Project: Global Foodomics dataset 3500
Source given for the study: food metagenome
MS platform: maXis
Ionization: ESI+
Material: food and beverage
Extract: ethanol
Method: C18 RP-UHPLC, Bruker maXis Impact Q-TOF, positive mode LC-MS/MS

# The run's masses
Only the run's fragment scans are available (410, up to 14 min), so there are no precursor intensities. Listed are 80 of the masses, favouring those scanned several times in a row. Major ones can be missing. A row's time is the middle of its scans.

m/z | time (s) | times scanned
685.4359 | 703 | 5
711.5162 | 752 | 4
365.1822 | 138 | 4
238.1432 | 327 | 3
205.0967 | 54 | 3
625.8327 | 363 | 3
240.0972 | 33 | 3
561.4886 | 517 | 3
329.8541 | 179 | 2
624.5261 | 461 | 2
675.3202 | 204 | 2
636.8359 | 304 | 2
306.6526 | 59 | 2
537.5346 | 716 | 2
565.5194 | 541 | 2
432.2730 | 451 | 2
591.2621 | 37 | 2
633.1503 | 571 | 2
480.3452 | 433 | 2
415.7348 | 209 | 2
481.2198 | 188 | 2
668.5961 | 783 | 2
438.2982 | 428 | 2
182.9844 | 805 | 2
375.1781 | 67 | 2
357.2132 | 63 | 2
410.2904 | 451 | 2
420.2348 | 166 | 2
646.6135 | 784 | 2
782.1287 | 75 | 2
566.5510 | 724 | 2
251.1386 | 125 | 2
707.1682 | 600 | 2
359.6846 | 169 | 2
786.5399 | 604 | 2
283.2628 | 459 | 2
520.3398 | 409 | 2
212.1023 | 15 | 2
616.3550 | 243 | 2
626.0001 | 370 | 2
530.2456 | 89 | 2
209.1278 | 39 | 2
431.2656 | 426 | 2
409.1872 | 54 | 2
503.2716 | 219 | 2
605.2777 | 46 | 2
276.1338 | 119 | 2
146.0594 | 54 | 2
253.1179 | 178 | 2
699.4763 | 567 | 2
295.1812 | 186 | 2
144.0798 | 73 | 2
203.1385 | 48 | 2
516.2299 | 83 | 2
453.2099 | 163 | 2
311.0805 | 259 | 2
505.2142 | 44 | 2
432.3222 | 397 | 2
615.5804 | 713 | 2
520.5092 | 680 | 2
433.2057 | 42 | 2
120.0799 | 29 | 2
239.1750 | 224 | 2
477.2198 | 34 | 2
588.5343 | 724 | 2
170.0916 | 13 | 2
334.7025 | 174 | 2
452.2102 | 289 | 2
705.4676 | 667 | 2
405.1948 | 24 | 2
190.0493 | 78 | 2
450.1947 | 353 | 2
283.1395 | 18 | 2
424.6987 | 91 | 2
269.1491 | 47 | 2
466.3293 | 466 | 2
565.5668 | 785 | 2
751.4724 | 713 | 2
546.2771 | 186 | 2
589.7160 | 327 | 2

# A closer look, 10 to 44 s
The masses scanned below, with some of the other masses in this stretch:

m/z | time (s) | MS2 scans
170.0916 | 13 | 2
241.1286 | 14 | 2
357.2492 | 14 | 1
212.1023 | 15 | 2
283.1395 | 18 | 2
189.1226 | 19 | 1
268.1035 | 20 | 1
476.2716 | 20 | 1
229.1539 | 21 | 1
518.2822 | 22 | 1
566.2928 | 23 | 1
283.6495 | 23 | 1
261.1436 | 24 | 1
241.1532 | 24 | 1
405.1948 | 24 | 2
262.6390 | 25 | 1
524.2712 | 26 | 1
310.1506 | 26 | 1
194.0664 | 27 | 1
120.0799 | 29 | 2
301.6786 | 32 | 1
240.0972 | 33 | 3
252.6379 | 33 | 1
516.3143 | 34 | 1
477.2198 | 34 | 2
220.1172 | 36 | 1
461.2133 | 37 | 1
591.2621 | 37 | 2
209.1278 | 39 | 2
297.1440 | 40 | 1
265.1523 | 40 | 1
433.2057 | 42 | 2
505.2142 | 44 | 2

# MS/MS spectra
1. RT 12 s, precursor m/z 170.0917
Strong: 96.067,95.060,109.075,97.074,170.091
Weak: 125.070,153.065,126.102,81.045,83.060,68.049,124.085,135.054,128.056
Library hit: 3-methylhistidine; C7H11N3O2; [M+H]+; C(N)(Cc1cncn1C)C(=O)O. Regioisomers cannot be ruled out by MS2. Compound class: Organic acids and derivatives / Carboxylic acids and derivatives.
Peak formulas, by exact mass: m/z 68.049 C4H6N+ | m/z 81.045 C4H5N2+ (*c1cncn1C) | m/z 83.060 C4H7N2+ (*c1cncn1C) | m/z 95.060 C5H7N2+ (*Cc1cncn1C) | m/z 109.075 C6H9N2+ | m/z 125.070 C6H9N2O+ | m/z 126.102 C6H12N3+ | m/z 135.054 C7H7N2O+ | m/z 153.065 C7H9N2O2+ | m/z 170.091 C7H12N3O2+ (precursor)

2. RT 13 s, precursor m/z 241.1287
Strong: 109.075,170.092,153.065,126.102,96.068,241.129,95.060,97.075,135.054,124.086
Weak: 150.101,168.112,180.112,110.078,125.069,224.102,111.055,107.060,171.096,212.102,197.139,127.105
Neutral formula C10H16N4O3 ([M+H]+); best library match Anserine, SMILES c1ncc(CC(N=C(O)CCN)C(=O)O)n1C.
Peak formulas, by exact mass: m/z 95.060 C5H7N2+ (*Cc1cncn1C) | m/z 97.075 C5H9N2+ (*Cc1cncn1C) | m/z 107.060 C6H7N2+ | m/z 109.075 C6H9N2+ | m/z 111.055 C5H7N2O+ | m/z 124.086 C6H10N3+ | m/z 125.069 C6H9N2O+ | m/z 126.102 C6H12N3+ | m/z 135.054 C7H7N2O+ | m/z 150.101 C8H12N3+ | m/z 153.065 C7H9N2O2+ (*C(Cc1cncn1C)C(=O)O) | m/z 168.112 C8H14N3O+ | m/z 170.092 C7H12N3O2+ | m/z 180.112 C9H14N3O+ | m/z 197.139 C9H17N4O+ | m/z 212.102 C9H14N3O3+ | m/z 224.102 C10H14N3O3+ | m/z 241.129 C10H17N4O3+ (precursor)

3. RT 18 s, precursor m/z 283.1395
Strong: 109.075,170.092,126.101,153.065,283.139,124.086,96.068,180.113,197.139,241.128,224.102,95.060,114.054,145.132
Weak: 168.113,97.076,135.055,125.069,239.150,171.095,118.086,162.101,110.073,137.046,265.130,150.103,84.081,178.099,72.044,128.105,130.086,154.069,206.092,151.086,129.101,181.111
Ion C12H19N4O4+, likely [M+H]+ of C12H18N4O4; structure open.
Chance of each structure for C12H18N4O4 [M+H]+: CC(=O)NCCC(=O)NC(Cc1cncn1C)C(=O)O (in silico): 0.23 | other: 0.77
Peak formulas, by exact mass: m/z 72.044 C3H6NO+ | m/z 84.081 C5H10N+ | m/z 95.060 C5H7N2+ | m/z 97.076 C5H9N2+ | m/z 109.075 C6H9N2+ | m/z 114.054 C5H8NO2+ | m/z 118.086 C5H12NO2+ | m/z 124.086 C6H10N3+ | m/z 126.101 C6H12N3+ | m/z 135.055 C7H7N2O+ | m/z 137.046 C5H5N4O+ | m/z 150.103 C8H12N3+ | m/z 153.065 C7H9N2O2+ | m/z 162.101 C9H12N3+ | m/z 168.113 C8H14N3O+ | m/z 170.092 C7H12N3O2+ | m/z 180.113 C9H14N3O+ | m/z 197.139 C9H17N4O+ | m/z 224.102 C10H14N3O3+ | m/z 239.150 C11H19N4O2+ | m/z 241.128 C10H17N4O3+ | m/z 283.139 C12H19N4O4+ (precursor)

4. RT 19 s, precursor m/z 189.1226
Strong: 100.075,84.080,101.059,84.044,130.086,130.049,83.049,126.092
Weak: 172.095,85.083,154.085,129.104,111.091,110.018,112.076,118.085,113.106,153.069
Ion C8H17N2O3+, likely [M+H]+ of C8H16N2O3; structure open.
Peak formulas, by exact mass: m/z 83.049 C5H7O+ | m/z 84.044 C4H6NO+ | m/z 84.080 C5H10N+ | m/z 100.075 C5H10NO+ | m/z 101.059 C5H9O2+ | m/z 111.091 C6H11N2+ | m/z 112.076 C6H10NO+ | m/z 113.106 C6H13N2+ | m/z 118.085 C5H12NO2+ | m/z 126.092 C7H12NO+ | m/z 130.049 C5H8NO3+ | m/z 130.086 C6H12NO2+ | m/z 154.085 C8H12NO2+

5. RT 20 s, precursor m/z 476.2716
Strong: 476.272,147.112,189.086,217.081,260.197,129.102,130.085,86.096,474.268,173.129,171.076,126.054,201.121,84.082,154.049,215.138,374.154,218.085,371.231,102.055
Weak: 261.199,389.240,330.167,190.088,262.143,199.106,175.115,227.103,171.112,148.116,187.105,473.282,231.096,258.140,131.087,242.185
Ion C20H38N5O8+, likely [M+H]+ of C20H37N5O8; structure open. Likely class: Polypeptides.
Peak formulas, by exact mass: m/z 86.096 C5H12N+ | m/z 102.055 C4H8NO2+ | m/z 126.054 C6H8NO2+ | m/z 129.102 C6H13N2O+ | m/z 130.085 C6H12NO2+ | m/z 147.112 C6H15N2O2+ | m/z 154.049 C7H8NO3+ | m/z 171.076 C7H11N2O3+ | m/z 171.112 C8H15N2O2+ | m/z 173.129 C8H17N2O2+ | m/z 189.086 C7H13N2O4+ | m/z 199.106 C9H15N2O3+ | m/z 215.138 C10H19N2O3+ | m/z 217.081 C8H13N2O5+ | m/z 231.096 C9H15N2O5+ | m/z 242.185 C12H24N3O2+ | m/z 258.140 C6H20N5O6+ | m/z 260.197 C12H26N3O3+ | m/z 374.154 C15H24N3O8+

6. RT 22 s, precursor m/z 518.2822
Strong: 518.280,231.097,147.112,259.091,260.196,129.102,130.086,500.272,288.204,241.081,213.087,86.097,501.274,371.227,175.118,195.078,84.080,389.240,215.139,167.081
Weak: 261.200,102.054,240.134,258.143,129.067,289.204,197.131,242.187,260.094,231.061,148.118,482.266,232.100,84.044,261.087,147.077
Best ion formula, uncertain: C22H40N5O9+.
Chance of each structure for C22H39N5O9 [M+H]+: CC(C)CC(NC(=O)C(CCC(=O)O)NC(=O)C(N)CCC(=O)O)C(=O)NC(CCCCN)C(=O)O (in silico): 0.04 | CCC(C)C(NC(=O)C(CCC(=O)O)NC(=O)C(N)CCC(=O)O)C(=O)NC(CCCCN)C(=O)O (in silico): 0.03 | CCC(C)C(NC(=O)C(N)CCC(=O)NC(CCC(=O)O)C(=O)O)C(=O)NC(CCCCN)C(=O)O (in silico): 0.03 | other: 0.90
Peak formulas, by exact mass: m/z 84.044 C4H6NO+ | m/z 84.080 C5H10N+ | m/z 86.097 C5H12N+ | m/z 129.102 C6H13N2O+ | m/z 130.086 C6H12NO2+ | m/z 147.112 C6H15N2O2+ | m/z 167.081 C8H11N2O2+ | m/z 175.118 C6H15N4O2+ | m/z 195.078 C12H9N3+• | m/z 213.087 C9H13N2O4+ | m/z 215.139 C10H19N2O3+ | m/z 231.061 C8H11N2O6+ | m/z 231.097 C9H15N2O5+ | m/z 240.134 C11H18N3O3+ | m/z 241.081 C10H13N2O5+ | m/z 258.143 C11H20N3O4+ | m/z 259.091 C10H15N2O6+ | m/z 260.196 C12H26N3O3+ | m/z 518.280 C22H40N5O9+ (precursor)

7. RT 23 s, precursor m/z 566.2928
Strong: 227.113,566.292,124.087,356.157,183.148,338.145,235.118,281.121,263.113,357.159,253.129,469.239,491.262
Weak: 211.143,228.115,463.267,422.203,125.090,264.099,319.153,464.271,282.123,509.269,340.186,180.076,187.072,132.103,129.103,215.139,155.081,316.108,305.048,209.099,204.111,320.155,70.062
Ion C25H40N7O8+, likely [M+H]+ of C25H39N7O8; structure open. Likely class: Polypeptides.
Peak formulas, by exact mass: m/z 124.087 C6H10N3+ | m/z 180.076 C8H10N3O2+ | m/z 183.148 C10H19N2O+ | m/z 187.072 C8H7N6+ | m/z 211.143 C11H19N2O2+ | m/z 215.139 C10H19N2O3+ | m/z 227.113 C9H15N4O3+ | m/z 235.118 C11H15N4O2+ | m/z 253.129 C11H17N4O3+ | m/z 263.113 C12H15N4O3+ | m/z 264.099 C13H10N7+ | m/z 281.121 C11H21O8+ | m/z 319.153 C18H23O5+ | m/z 338.145 C14H20N5O5+ | m/z 469.239 C20H33N6O7+ | m/z 509.269 C23H37N6O7+ | m/z 566.292 C25H40N7O8+ (precursor)

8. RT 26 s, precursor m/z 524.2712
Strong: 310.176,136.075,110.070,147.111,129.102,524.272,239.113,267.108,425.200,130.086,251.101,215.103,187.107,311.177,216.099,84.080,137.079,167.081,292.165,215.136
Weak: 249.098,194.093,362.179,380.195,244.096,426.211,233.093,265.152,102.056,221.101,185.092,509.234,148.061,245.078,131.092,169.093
Ion C24H38N5O8+, likely [M+H]+ of C24H37N5O8; structure open.
Chance of each structure for C24H37N5O8 [M+H]+: CC(C)C(N)C(=O)NC(CC(=O)O)C(=O)NC(Cc1ccc(O)cc1)C(=O)NC(CCCCN)C(=O)O (in silico): 0.21 | other: 0.79
Peak formulas, by exact mass: m/z 84.080 C5H10N+ | m/z 110.070 C5H8N3+ | m/z 129.102 C6H13N2O+ | m/z 130.086 C6H12NO2+ | m/z 136.075 C8H10NO+ | m/z 148.061 C6H6N5+ | m/z 167.081 C8H11N2O2+ | m/z 185.092 C8H13N2O3+ | m/z 187.107 C8H15N2O3+ | m/z 221.101 C9H17O6+ | m/z 239.113 C10H15N4O3+ | m/z 244.096 C14H14NO3+ | m/z 251.101 C12H15N2O4+ | m/z 267.108 C11H15N4O4+ | m/z 292.165 C15H22N3O3+ | m/z 380.195 C22H26N3O3+ | m/z 425.200 C19H29N4O7+ | m/z 524.272 C24H38N5O8+ (precursor)

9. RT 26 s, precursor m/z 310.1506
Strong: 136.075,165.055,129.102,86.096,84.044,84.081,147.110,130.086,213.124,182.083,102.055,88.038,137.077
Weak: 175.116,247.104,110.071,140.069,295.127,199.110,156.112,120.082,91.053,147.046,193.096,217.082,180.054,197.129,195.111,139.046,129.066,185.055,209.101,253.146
Best ion formula, uncertain: C13H20N5O4+. This spectrum alone may not be enough to confirm it.
Peak formulas, by exact mass: m/z 84.044 C4H6NO+ | m/z 84.081 C5H10N+ | m/z 86.096 C5H12N+ | m/z 88.038 C3H6NO2+ | m/z 91.053 C7H7+ | m/z 102.055 C4H8NO2+ | m/z 110.071 C5H8N3+ | m/z 129.066 C5H9N2O2+ | m/z 129.102 C6H13N2O+ | m/z 130.086 C6H12NO2+ | m/z 136.075 C8H10NO+ | m/z 140.069 C7H10NO2+ | m/z 156.112 C7H14N3O+ | m/z 165.055 C9H9O3+ | m/z 182.083 C12H10N2+• | m/z 185.055 C7H9N2O4+ | m/z 193.096 C10H13N2O2+

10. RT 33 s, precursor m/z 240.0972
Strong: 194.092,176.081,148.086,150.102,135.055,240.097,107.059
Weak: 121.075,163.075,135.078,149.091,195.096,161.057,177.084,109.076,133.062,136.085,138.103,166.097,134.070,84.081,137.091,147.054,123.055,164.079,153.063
Ion C10H14N3O4+, likely [M+H]+ of C10H13N3O4; structure open. Likely class: Carboxylic acids and derivatives.
Peak formulas, by exact mass: m/z 107.059 C6H7N2+ | m/z 109.076 C6H9N2+ | m/z 121.075 C7H9N2+ | m/z 135.055 C7H7N2O+ | m/z 138.103 C7H12N3+ | m/z 148.086 C8H10N3+ | m/z 150.102 C8H12N3+ | m/z 176.081 C9H10N3O+ | m/z 194.092 C9H12N3O2+ | m/z 240.097 C10H14N3O4+ (precursor)

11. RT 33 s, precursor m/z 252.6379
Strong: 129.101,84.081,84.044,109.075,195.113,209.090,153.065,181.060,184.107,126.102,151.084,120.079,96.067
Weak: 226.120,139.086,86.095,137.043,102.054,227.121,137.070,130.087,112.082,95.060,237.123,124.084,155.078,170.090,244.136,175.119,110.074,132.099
Not annotated.

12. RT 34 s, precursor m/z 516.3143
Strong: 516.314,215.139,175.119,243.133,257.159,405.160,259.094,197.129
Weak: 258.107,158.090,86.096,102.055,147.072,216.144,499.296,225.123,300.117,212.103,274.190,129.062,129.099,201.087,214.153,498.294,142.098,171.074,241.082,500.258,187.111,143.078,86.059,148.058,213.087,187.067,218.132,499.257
Ion C22H42N7O7+, likely [M+H]+ of C22H41N7O7; structure open.
Peak formulas, by exact mass: m/z 86.059 C4H8NO+ | m/z 86.096 C5H12N+ | m/z 102.055 C4H8NO2+ | m/z 175.119 C6H15N4O2+ | m/z 187.111 C13H15O+ | m/z 197.129 C10H17N2O2+ | m/z 212.103 C9H14N3O3+ | m/z 213.087 C10H9N6+ | m/z 215.139 C10H19N2O3+ | m/z 225.123 C11H17N2O3+ | m/z 257.159 C11H21N4O3+ | m/z 258.107 C10H16N3O5+ | m/z 259.094 C13H13N3O3+• | m/z 274.190 C16H24N3O+ | m/z 300.117 C12H18N3O6+ | m/z 516.314 C22H42N7O7+ (precursor)

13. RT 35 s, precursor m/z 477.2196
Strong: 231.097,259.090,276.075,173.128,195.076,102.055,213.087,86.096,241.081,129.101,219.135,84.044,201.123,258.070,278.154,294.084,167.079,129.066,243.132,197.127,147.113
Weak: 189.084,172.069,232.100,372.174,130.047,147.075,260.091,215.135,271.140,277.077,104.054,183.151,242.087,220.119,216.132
Ion C19H33N4O10+, likely [M+H]+ of C19H32N4O10; structure open.
Peak formulas, by exact mass: m/z 84.044 C4H6NO+ | m/z 86.096 C5H12N+ | m/z 102.055 C4H8NO2+ | m/z 129.066 C5H9N2O2+ | m/z 129.101 C6H13N2O+ | m/z 147.075 C5H11N2O3+ | m/z 147.113 C6H15N2O2+ | m/z 173.128 C8H17N2O2+ | m/z 195.076 C9H11N2O3+ | m/z 197.127 C10H17N2O2+ | m/z 201.123 C9H17N2O3+ | m/z 213.087 C9H13N2O4+ | m/z 219.135 C12H17N3O+• | m/z 231.097 C9H15N2O5+ | m/z 241.081 C10H13N2O5+ | m/z 258.070 C9H12N3O6+ | m/z 259.090 C10H15N2O6+ | m/z 271.140 C11H19N4O4+ | m/z 372.174 C16H26N3O7+

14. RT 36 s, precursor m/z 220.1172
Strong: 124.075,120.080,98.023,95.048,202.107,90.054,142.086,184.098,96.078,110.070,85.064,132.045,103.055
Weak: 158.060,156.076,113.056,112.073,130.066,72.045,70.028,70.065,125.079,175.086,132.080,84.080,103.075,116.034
[M+H]+ of C9H17NO5: pantothenic acid, CC(C)(CO)C(O)C(=O)NCCC(=O)O. Likely class: Organooxygen compounds.
Chance of each structure for C9H17NO5 [M+H]+: pantothenic acid, CC(C)(CO)C(O)C(=O)NCCC(=O)O: 0.92 | other: 0.08
Peak formulas, by exact mass: m/z 70.028 C3H4NO+ | m/z 70.065 C4H8N+ | m/z 84.080 C5H10N+ | m/z 85.064 C5H9O+ | m/z 90.054 C3H8NO2+ | m/z 98.023 C4H4NO2+ | m/z 103.075 C5H11O2+ (*C(O)C(C)(C)CO) | m/z 116.034 C4H6NO3+ (*C(=O)NCCC(=O)O) | m/z 120.080 C8H10N+ | m/z 124.075 C7H10NO+ | m/z 132.045 C8H6NO+ | m/z 142.086 C7H12NO2+ | m/z 202.107 C9H16NO4+

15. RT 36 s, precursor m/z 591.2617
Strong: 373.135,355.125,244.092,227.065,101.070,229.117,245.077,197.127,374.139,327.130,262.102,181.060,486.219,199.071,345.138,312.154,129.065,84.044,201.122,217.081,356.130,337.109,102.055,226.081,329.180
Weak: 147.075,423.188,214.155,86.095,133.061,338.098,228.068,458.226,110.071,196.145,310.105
Ion C23H39N6O12+, likely [M+H]+ of C23H38N6O12; structure open. Likely class: Polypeptides.
Chance of each structure for C23H38N6O12 [M+H]+: CCC(C)C(NC(=O)C(CCC(N)=O)NC(=O)C(CC(=O)O)NC(=O)C(N)CCC(=O)O)C(=O)NC(CO)C(=O)O (in silico): 0.11 | other: 0.89
Peak formulas, by exact mass: m/z 84.044 C4H6NO+ | m/z 101.070 C4H9N2O+ | m/z 102.055 C4H8NO2+ | m/z 110.071 C5H8N3+ | m/z 129.065 C5H9N2O2+ | m/z 147.075 C5H11N2O3+ | m/z 181.060 C8H9N2O3+ | m/z 197.127 C10H17N2O2+ | m/z 201.122 C9H17N2O3+ | m/z 214.155 C10H20N3O2+ | m/z 217.081 C8H13N2O5+ | m/z 226.081 C9H12N3O4+ | m/z 227.065 C9H11N2O5+ | m/z 229.117 C10H17N2O4+ | m/z 244.092 C9H14N3O5+ | m/z 262.102 C9H16N3O6+ | m/z 312.154 C14H22N3O5+ | m/z 338.098 C14H16N3O7+ | m/z 373.135 C14H21N4O8+ | m/z 486.219 C20H32N5O9+

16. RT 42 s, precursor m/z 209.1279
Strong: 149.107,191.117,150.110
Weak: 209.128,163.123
The ion is C11H17N2O2+.
Peak formulas, by exact mass: m/z 149.107 C9H13N2+ | m/z 191.117 C11H15N2O+ | m/z 209.128 C11H17N2O2+ (precursor)

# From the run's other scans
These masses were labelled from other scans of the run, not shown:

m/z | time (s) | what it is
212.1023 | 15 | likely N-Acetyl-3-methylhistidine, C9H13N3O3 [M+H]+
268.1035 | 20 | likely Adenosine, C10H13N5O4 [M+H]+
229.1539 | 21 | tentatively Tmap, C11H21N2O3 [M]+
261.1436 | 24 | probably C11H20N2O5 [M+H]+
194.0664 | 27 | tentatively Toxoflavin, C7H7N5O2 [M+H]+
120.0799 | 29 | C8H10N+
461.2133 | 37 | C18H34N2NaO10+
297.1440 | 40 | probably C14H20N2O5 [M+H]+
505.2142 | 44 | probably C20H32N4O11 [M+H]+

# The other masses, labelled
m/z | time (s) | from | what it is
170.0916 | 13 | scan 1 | putatively 3-methylhistidine, C7H11N3O2 [M+H]+
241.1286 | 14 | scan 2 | putatively Anserine, C10H16N4O3 [M+H]+
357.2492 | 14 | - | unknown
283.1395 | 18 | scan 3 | probably C12H18N4O4 [M+H]+
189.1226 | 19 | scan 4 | probably C8H16N2O3 [M+H]+
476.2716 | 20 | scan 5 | probably C20H37N5O8 [M+H]+
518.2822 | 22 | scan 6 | tentatively C22H40N5O9+
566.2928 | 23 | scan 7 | probably C25H39N7O8 [M+H]+
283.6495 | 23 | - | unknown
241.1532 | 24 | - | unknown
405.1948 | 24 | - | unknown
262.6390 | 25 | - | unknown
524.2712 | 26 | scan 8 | probably C24H37N5O8 [M+H]+
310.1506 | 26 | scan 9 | tentatively C13H20N5O4+
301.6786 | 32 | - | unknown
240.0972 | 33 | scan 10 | probably C10H13N3O4 [M+H]+
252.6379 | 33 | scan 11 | unknown
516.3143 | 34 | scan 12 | probably C22H41N7O7 [M+H]+
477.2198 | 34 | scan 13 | probably C19H32N4O10 [M+H]+
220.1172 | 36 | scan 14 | pantothenic acid, C9H17NO5 [M+H]+
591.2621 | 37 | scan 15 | probably C23H38N6O12 [M+H]+
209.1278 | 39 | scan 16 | C11H17N2O2+
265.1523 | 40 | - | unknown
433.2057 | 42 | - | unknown